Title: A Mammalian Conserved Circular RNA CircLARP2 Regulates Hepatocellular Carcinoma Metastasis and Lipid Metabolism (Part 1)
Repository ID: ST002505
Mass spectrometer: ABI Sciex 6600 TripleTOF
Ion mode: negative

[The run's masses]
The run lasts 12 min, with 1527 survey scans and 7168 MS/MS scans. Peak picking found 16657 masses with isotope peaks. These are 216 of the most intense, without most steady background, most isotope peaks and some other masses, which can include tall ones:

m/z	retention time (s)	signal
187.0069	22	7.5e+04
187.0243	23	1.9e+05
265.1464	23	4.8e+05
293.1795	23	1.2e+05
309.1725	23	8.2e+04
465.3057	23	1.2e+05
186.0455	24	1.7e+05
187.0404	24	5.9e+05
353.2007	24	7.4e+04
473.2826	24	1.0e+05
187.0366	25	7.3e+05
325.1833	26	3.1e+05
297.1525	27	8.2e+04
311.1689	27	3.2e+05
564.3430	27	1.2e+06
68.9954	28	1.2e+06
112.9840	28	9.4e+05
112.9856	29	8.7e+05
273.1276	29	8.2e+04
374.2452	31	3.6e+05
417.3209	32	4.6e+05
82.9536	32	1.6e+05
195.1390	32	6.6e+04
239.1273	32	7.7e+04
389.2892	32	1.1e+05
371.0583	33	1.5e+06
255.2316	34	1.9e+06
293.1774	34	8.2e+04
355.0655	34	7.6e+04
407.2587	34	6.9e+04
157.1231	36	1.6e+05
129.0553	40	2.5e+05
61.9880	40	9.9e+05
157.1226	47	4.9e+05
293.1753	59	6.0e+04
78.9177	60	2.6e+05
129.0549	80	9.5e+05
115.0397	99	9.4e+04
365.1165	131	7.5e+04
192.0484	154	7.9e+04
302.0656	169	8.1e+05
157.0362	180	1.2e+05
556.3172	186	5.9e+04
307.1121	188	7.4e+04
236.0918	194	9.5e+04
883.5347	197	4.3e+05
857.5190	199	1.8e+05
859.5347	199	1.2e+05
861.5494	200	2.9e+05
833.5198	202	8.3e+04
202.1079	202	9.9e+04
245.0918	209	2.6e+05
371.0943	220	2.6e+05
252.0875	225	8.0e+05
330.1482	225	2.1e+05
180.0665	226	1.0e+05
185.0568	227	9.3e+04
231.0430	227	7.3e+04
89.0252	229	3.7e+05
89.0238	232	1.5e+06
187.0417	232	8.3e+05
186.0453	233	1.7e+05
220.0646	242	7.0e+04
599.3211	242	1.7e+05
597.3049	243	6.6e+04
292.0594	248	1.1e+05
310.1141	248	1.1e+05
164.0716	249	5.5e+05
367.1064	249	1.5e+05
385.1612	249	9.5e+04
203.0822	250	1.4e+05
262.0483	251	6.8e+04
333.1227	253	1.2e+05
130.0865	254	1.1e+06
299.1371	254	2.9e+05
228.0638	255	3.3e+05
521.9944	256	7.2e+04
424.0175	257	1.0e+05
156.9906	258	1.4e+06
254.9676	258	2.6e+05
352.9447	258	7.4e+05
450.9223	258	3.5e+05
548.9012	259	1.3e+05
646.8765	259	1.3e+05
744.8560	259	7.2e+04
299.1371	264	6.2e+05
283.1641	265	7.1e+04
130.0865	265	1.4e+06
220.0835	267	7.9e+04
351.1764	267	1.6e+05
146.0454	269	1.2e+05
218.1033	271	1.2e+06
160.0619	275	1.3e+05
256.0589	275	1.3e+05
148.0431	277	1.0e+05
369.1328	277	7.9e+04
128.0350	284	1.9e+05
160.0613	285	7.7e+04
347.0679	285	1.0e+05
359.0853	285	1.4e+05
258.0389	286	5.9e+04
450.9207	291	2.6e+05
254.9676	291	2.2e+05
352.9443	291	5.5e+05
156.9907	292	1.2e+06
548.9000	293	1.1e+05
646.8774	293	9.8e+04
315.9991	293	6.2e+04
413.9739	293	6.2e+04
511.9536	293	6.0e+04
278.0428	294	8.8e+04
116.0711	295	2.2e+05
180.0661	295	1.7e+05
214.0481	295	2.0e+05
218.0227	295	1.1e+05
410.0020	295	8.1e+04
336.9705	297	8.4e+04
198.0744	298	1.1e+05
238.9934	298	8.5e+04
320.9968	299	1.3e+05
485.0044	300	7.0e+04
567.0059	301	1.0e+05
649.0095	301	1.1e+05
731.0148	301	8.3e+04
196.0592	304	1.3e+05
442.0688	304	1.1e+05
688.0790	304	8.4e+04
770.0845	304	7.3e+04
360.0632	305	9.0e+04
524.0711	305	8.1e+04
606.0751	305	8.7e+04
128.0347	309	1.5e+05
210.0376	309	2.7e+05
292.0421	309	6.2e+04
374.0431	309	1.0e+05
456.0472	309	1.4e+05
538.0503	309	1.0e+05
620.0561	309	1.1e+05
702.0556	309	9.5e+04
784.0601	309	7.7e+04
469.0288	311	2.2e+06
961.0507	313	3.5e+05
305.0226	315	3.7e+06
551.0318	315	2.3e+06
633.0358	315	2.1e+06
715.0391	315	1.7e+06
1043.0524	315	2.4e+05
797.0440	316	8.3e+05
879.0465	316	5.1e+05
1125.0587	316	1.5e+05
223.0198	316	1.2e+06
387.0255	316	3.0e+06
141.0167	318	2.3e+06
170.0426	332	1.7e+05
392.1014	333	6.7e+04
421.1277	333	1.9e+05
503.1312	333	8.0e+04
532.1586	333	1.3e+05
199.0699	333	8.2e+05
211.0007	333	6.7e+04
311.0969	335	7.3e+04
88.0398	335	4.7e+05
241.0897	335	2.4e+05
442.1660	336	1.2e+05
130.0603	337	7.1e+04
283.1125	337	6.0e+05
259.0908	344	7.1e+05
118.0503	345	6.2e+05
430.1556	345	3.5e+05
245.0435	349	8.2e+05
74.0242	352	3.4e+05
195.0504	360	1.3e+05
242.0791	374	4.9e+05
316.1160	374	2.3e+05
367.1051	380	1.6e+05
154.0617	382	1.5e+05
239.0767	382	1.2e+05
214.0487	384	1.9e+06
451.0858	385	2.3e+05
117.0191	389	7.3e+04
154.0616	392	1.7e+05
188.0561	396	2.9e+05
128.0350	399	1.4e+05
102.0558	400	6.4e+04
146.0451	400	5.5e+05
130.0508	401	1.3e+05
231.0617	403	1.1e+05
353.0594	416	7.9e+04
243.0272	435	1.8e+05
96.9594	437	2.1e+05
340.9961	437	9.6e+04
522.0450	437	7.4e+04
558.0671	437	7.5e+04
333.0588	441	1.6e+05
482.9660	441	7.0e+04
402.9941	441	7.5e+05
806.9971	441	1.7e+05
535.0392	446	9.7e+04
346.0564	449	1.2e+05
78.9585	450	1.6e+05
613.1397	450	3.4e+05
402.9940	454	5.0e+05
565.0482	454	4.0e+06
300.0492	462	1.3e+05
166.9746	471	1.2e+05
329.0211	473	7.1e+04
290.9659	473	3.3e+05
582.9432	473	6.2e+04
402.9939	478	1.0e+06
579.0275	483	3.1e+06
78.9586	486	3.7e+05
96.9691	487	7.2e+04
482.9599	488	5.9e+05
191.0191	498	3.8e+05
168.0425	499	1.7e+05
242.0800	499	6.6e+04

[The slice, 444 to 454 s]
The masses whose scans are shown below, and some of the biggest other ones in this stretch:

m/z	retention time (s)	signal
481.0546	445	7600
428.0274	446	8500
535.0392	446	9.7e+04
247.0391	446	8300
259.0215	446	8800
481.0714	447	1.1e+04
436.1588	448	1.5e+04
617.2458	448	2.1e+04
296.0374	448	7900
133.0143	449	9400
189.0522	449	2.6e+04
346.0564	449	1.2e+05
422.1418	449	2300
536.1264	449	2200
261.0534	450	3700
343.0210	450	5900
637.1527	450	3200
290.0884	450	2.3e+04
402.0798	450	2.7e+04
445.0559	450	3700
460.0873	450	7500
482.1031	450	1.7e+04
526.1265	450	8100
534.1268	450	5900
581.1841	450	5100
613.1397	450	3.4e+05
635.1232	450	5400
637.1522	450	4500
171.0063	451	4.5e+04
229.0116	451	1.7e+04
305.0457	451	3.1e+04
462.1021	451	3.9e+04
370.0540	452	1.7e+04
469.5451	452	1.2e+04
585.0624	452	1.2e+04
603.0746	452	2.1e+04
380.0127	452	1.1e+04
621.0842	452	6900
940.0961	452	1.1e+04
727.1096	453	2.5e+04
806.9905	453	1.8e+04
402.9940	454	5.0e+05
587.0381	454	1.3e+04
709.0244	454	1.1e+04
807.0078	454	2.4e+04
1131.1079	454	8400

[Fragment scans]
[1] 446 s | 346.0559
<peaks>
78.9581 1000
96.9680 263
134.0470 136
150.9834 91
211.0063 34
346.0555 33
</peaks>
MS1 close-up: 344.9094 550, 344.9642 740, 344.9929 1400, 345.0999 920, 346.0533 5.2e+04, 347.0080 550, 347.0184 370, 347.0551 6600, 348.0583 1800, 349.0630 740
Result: Level 2: adenosine 5'-monophosphate | C10H14N5O7P | [M-H]- | Nc1ncnc2c1ncn2C1OC(COP(=O)(O)O)C(O)C1O The spectrum does not separate it from 3'-AMP (Nc1ncnc2c1ncn2C1OC(CO)C(OP(=O)(O)O)C1O). Class: Purine nucleotides.
Annotated peaks:
- 78.9581 O3P-
- 346.0555 C10H13N5O7P- precursor

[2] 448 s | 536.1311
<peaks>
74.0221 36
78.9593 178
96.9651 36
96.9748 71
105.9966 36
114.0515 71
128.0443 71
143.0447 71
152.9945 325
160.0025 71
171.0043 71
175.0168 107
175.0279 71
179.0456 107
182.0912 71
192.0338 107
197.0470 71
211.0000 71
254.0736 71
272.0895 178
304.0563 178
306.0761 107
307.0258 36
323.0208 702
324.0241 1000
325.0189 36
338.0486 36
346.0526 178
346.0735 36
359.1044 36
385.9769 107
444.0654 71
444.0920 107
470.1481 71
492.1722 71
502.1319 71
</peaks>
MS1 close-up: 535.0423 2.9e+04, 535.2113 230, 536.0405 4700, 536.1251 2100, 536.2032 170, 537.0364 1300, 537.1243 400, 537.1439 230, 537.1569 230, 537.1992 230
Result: Ion formula probably C17H29NO16P-. The selected precursor is its M+2 isotope peak. (p = 0.51)

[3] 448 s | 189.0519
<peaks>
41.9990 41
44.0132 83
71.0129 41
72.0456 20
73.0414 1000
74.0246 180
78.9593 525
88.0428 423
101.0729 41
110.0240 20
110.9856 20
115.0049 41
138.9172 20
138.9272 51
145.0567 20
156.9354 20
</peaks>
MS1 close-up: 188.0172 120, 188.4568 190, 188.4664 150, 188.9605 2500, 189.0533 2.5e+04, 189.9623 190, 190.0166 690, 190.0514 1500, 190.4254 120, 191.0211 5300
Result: Likely Glycyl-dl-aspartic acid, NCC(=O)NC(CC(=O)O)C(=O)O or a close isomer (C6H10N2O5, [M-H]-). (p = 0.78). Likely class: Carboxylic acids and derivatives.
Annotated peaks:
- 41.9990 CNO-
- 44.0132 CH2NO-
- 71.0129 C3H3O2-
- 73.0414 C2H5N2O-
- 74.0246 C2H4NO2-
- 101.0729 C4H9N2O- (C2O4 lost)
- 115.0049 C4H3O4- (C2H6N2O lost)

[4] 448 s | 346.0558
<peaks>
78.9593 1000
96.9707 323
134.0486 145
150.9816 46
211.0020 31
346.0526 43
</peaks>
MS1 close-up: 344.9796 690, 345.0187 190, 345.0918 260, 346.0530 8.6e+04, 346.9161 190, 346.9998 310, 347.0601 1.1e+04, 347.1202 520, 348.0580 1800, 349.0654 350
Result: Neutral formula C10H14N5O7P ([M-H]-); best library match adenosine 5'-monophosphate, SMILES Nc1ncnc2c1ncn2C1OC(COP(=O)(O)O)C(O)C1O. The isomer 2'-Deoxyguanosine 5'-monophosphate (Nc1nc(=O)c2ncn(C3CC(O)C(COP(=O)(O)O)O3)c2[nH]1) fits about as well. Class: Nucleosides, nucleotides, and analogues / Purine nucleotides.
Annotated peaks:
- 78.9593 O3P-
- 96.9707 H2O4P-
- 346.0526 C10H13N5O7P- precursor

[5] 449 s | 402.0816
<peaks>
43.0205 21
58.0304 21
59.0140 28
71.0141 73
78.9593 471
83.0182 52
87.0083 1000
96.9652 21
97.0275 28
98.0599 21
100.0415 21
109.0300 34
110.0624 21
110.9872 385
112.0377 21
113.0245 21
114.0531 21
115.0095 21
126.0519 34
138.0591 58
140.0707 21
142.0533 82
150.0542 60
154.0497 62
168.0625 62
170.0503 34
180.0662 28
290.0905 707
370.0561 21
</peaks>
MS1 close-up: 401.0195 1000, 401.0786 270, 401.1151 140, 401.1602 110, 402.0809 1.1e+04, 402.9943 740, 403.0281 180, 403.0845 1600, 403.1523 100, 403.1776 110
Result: Ion formula probably C12H21NO12P-. (p = 0.83). Likely class: Organooxygen compounds.
Annotated peaks:
- 71.0141 C3H3O2-
- 78.9593 O3P-
- 87.0083 C3H3O3-
- 154.0497 C7H8NO3-

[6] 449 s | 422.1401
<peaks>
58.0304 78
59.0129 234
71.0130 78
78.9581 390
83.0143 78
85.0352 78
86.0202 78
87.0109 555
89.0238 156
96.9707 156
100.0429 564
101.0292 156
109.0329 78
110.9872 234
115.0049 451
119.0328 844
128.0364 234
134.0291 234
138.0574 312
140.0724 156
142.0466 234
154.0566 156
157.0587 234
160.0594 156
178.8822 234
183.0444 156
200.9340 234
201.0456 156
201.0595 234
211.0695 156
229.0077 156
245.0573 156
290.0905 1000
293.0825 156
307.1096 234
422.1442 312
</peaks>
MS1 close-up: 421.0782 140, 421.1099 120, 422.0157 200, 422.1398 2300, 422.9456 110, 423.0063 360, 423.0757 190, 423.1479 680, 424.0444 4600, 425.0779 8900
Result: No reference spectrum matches. No formula scored well. Low-mass fragments fit 140.0724 C7H10NO2-, 89.0238 C3H5O3-, 83.0143 C4H3O2-, 71.0130 C3H3O2-, 59.0129 C2H3O2-, 58.0304 C2H4NO-.

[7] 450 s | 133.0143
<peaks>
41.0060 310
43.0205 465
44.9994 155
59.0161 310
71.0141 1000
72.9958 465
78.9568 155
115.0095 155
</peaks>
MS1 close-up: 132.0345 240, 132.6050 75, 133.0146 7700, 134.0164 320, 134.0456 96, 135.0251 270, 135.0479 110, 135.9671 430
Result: Neutral formula C4H6O5 ([M-H]-); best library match Malic acid, SMILES OC(=O)C(O)CC(=O)O. Class: Organic acids and derivatives > Hydroxy acids and derivatives.
Annotated peaks:
- 44.9994 CHO2- (C3H4O3 lost)
- 71.0141 C3H3O2- (CH2O3 lost)

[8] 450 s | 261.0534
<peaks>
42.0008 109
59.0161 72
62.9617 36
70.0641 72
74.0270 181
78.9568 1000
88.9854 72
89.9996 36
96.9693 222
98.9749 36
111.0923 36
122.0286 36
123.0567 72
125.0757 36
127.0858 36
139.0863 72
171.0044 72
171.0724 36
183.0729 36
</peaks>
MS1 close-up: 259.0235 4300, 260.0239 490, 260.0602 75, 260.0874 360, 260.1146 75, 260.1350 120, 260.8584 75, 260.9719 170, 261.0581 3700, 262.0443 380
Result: Likely inorganic or metal-containing ion. A better scan would help confirm this. (p = 0.77)

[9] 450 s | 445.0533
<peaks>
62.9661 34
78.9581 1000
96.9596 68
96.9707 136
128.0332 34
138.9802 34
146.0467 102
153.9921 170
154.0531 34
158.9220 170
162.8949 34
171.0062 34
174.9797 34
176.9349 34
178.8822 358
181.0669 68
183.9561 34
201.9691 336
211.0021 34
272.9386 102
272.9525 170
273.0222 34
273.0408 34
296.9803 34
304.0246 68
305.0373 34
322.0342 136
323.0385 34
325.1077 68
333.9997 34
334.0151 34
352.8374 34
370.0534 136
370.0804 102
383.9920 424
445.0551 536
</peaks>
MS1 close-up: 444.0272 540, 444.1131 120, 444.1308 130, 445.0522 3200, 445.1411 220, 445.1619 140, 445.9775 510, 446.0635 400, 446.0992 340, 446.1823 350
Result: [M-H]- of C11H20N4O11P2; a weak lead is Cdp-ethanolamine, NCCOP(=O)(O)OP(=O)(O)OCC1OC(n2ccc(N)nc2=O)C(O)C1O or something close to it. A better scan would help confirm this. (p = 0.69).
Structure candidates for C11H20N4O11P2 [M-H]-, most likely first:
- Cdp-ethanolamine, NCCOP(=O)(O)OP(=O)(O)OCC1OC(n2ccc(N)nc2=O)C(O)C1O 0.35
- NCCOP(=O)(OCC1OC(n2ccc(N)nc2=O)C(O)C1O)OP(=O)(O)O 0.05
- CC(N)OP(=O)(OCC1OC(n2ccc(N)nc2=O)C(O)C1O)OP(=O)(O)O 0.04
- not listed 0.56
Annotated peaks:
- 78.9581 O3P-
- 96.9707 H2O4P-
- 146.0467 C5H8NO4-
- 153.9921 C2H5NO5P-
- 201.9691 C2H6NO6P2-
- 383.9920 C10H12NO11P2- (CH7N3 lost)
- 445.0551 C11H19N4O11P2- precursor

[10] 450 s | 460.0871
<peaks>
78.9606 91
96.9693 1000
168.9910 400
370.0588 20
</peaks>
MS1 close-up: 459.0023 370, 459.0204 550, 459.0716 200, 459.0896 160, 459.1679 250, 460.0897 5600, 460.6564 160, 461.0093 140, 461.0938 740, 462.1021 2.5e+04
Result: Ion formula probably C14H23NO14P-. (p = 0.52).
Annotated peaks:
- 96.9693 H2O4P-
- 168.9910 C3H6O6P-

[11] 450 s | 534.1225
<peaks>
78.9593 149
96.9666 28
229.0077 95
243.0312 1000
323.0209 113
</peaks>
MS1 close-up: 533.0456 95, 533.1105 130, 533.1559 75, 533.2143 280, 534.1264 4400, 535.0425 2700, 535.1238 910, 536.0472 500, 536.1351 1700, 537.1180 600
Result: Likely formula C17H30NO16P ([M-H]-, ion C17H29NO16P-). (p = 0.83).
Structure candidates for C17H30NO16P [M-H]-, most likely first:
- COC1OC(COP(=O)(O)OC2(C(=O)O)CC(O)C(NC(C)=O)C(C(O)C(O)CO)O2)C(O)C1O 0.48
- CC(=O)NC1C(O)CC(OP(=O)(O)OC2OC(C)C(O)C(O)C2O)(C(=O)O)OC1C(O)C(O)CO (in silico) 0.04
- not listed 0.48
Annotated peaks:
- 78.9593 O3P-
- 243.0312 C13H7O5-

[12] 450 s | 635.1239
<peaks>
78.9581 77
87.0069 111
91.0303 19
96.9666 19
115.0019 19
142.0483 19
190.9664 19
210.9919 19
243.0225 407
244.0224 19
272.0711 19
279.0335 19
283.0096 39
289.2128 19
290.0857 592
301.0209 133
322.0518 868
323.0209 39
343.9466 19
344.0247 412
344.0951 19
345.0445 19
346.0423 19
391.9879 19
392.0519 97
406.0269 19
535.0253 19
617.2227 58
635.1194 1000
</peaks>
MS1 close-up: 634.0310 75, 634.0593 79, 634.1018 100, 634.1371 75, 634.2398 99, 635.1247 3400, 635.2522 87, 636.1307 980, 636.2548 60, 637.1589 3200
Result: Tentatively CMP-N-acetyl-beta-neuraminate, CC(=O)NC1C(O)CC(OP(=O)(O)OCC2OC(n3ccc(N)nc3=O)C(O)C2O)(C(=O)O)OC1C(O)C(O)CO (C20H31N4O16P, [M+Na-2H]-). (p = 0.69). Likely class: Pyrimidine nucleotides. This ion alone may not settle the call.
Annotated peaks:
- 78.9581 O3P-
- 87.0069 CH4NaO3-
- 635.1194 C20H29N4NaO16P- precursor

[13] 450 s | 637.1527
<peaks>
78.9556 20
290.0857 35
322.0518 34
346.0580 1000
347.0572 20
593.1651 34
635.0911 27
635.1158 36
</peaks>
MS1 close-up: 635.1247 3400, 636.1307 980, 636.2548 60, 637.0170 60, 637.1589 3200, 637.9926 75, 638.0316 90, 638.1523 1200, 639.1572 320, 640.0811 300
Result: Likely formula C21H31N6O15P ([M-H]-, ion C21H30N6O15P-). (p = 0.94). Likely class: Purine nucleotides.
Structure candidates for C21H31N6O15P [M-H]-, most likely first:
- CC(=O)NC1C(O)CC(OP(=O)(O)OCC2OC(n3cnc4c(N)ncnc43)C(O)C2O)(C(=O)O)OC1C(O)C(O)CO (in silico) 0.17
- not listed 0.83

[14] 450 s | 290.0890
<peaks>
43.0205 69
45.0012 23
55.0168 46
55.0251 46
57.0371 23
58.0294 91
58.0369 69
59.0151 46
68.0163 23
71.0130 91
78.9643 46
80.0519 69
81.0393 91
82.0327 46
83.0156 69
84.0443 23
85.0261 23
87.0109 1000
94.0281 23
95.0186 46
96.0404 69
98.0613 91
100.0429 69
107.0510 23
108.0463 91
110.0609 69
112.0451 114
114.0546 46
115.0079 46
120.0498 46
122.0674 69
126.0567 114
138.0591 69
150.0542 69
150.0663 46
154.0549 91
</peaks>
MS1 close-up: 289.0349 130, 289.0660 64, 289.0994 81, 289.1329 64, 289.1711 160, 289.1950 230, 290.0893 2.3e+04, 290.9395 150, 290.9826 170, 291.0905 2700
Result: Likely formula C11H17NO8 ([M-H]-, ion C11H16NO8-). A better scan would help confirm this. (p = 0.84).
Structure candidates for C11H17NO8 [M-H]-, most likely first:
- 5-N-Acetyl-2-deoxy-2,3-didehydro-neuraminic acid, CC(=O)NC1C(O)C=C(C(=O)O)OC1C(O)C(O)CO 0.30
- N-acetyl-2,7-anhydro-alpha-neuraminic acid, CC(=O)NC1C(O)CC2(C(=O)O)OC(C(O)CO)C1O2 0.09
- C=C(OC1C(O)C(CO)OC(O)C1NC(C)=O)C(=O)O 0.08
- CC(=O)NC1C=C(C(=O)O)OC(C(O)C(O)CO)C1O 0.06
- not listed 0.47
Annotated peaks:
- 58.0294 C2H4NO-
- 59.0151 C2H3O2-
- 71.0130 C3H3O2-
- 80.0519 C5H6N-
- 98.0613 C5H8NO-
- 108.0463 C6H6NO-
- 110.0609 C6H8NO-
- 114.0546 C5H8NO2-
- 126.0567 C6H8NO2-

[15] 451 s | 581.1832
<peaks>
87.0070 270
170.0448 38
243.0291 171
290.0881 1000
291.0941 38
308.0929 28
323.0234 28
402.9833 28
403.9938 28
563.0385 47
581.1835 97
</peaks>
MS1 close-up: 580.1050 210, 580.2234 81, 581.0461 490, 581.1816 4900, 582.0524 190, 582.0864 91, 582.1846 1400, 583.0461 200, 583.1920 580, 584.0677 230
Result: Appears at about the same time as scan 14, and together they fit one molecule, C11H17NO8, as [M-H]- there and [2M-H]- here. That would make the ion C22H33N2O16-.
Annotated peaks:
- 243.0291 C13H7O5-
- 290.0881 C11H16NO8-
- 581.1835 C22H33N2O16- precursor

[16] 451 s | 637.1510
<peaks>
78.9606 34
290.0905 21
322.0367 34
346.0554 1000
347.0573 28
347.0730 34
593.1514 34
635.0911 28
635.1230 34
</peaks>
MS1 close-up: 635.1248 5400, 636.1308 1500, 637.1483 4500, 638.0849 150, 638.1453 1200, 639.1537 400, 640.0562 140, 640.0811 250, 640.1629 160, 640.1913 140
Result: Likely formula C21H31N6O15P ([M-H]-, ion C21H30N6O15P-). (p = 0.94). Likely class: Purine nucleotides.
Structure candidates for C21H31N6O15P [M-H]-, most likely first:
- CC(=O)NC1C(O)CC(OP(=O)(O)OCC2OC(n3cnc4c(N)ncnc43)C(O)C2O)(C(=O)O)OC1C(O)C(O)CO (in silico) 0.17
- not listed 0.83

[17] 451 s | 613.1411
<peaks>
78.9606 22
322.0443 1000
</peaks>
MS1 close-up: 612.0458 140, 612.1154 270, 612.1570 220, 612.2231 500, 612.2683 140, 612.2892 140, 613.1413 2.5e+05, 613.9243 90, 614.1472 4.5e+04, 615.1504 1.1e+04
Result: Appears at about the same time as scan 12, and together they fit one molecule, C20H31N4O16P, as [M+Na-2H]- there and [M-H]- here. [M-H]- of C20H31N4O16P, probably CMP-N-acetyl-beta-neuraminate, CC(=O)NC1C(O)CC(OP(=O)(O)OCC2OC(n3ccc(N)nc3=O)C(O)C2O)(C(=O)O)OC1C(O)C(O)CO. (p = 0.75). Likely class: Pyrimidine nucleotides.
Structure candidates for C20H31N4O16P [M-H]-, most likely first:
- CMP-N-acetyl-beta-neuraminate, CC(=O)NC1C(O)CC(OP(=O)(O)OCC2OC(n3ccc(N)nc3=O)C(O)C2O)(C(=O)O)OC1C(O)C(O)CO 0.75
- not listed 0.25

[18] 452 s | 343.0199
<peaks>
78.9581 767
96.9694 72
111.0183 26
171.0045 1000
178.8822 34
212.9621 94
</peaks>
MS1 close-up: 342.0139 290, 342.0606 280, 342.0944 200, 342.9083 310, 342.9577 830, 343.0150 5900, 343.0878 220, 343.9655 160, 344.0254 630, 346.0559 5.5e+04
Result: The ion at 171.0045 would be the monomer if this is a proton-bound dimer. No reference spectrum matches. Tentative formulas, best first: C8H12N2O11P-, score 0.13.

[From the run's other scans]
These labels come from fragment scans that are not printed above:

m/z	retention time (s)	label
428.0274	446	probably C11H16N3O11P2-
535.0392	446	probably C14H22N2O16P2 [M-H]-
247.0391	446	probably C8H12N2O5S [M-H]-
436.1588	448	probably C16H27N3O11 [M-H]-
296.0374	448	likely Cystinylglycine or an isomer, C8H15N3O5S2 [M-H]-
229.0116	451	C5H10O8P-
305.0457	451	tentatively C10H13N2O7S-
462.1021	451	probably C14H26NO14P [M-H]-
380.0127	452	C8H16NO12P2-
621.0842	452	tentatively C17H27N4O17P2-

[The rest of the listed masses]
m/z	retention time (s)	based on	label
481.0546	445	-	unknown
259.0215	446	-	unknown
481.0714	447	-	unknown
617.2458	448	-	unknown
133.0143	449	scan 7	putatively Malic acid, C4H6O5 [M-H]-
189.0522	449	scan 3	likely Glycyl-dl-aspartic acid or an isomer, C6H10N2O5 [M-H]-
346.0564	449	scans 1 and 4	putatively adenosine 5'-monophosphate or an isomer, C10H14N5O7P [M-H]-
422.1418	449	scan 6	unknown
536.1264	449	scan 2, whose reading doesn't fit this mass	unknown
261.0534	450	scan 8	probably an inorganic or metal-containing ion
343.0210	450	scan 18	unknown
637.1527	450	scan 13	probably C21H31N6O15P [M-H]-
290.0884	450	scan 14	probably C11H17NO8 [M-H]-
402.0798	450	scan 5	tentatively C12H21NO12P-
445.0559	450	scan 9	tentatively Cdp-ethanolamine or an isomer, C11H20N4O11P2 [M-H]-
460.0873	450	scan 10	tentatively C14H23NO14P-
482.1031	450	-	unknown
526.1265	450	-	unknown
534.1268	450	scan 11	probably C17H30NO16P [M-H]-
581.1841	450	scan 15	tentatively C22H33N2O16-
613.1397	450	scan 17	likely CMP-N-acetyl-beta-neuraminate, C20H31N4O16P [M-H]-
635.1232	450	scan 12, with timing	probably [M+Na-2H]- of the molecule that gives 613.1397 (likely CMP-N-acetyl-beta-neuraminate)
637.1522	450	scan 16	probably C21H31N6O15P [M-H]-
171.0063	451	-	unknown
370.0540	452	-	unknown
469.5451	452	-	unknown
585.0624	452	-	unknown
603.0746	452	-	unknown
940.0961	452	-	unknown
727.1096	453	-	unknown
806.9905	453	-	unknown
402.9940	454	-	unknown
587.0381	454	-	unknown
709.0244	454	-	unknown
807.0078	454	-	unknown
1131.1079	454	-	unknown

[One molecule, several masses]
- At 450 s, 2 masses probably come from one molecule, likely CMP-N-acetyl-beta-neuraminate (C20H31N4O16P): 613.1397 [M-H]- and 635.1232 [M+Na-2H]-.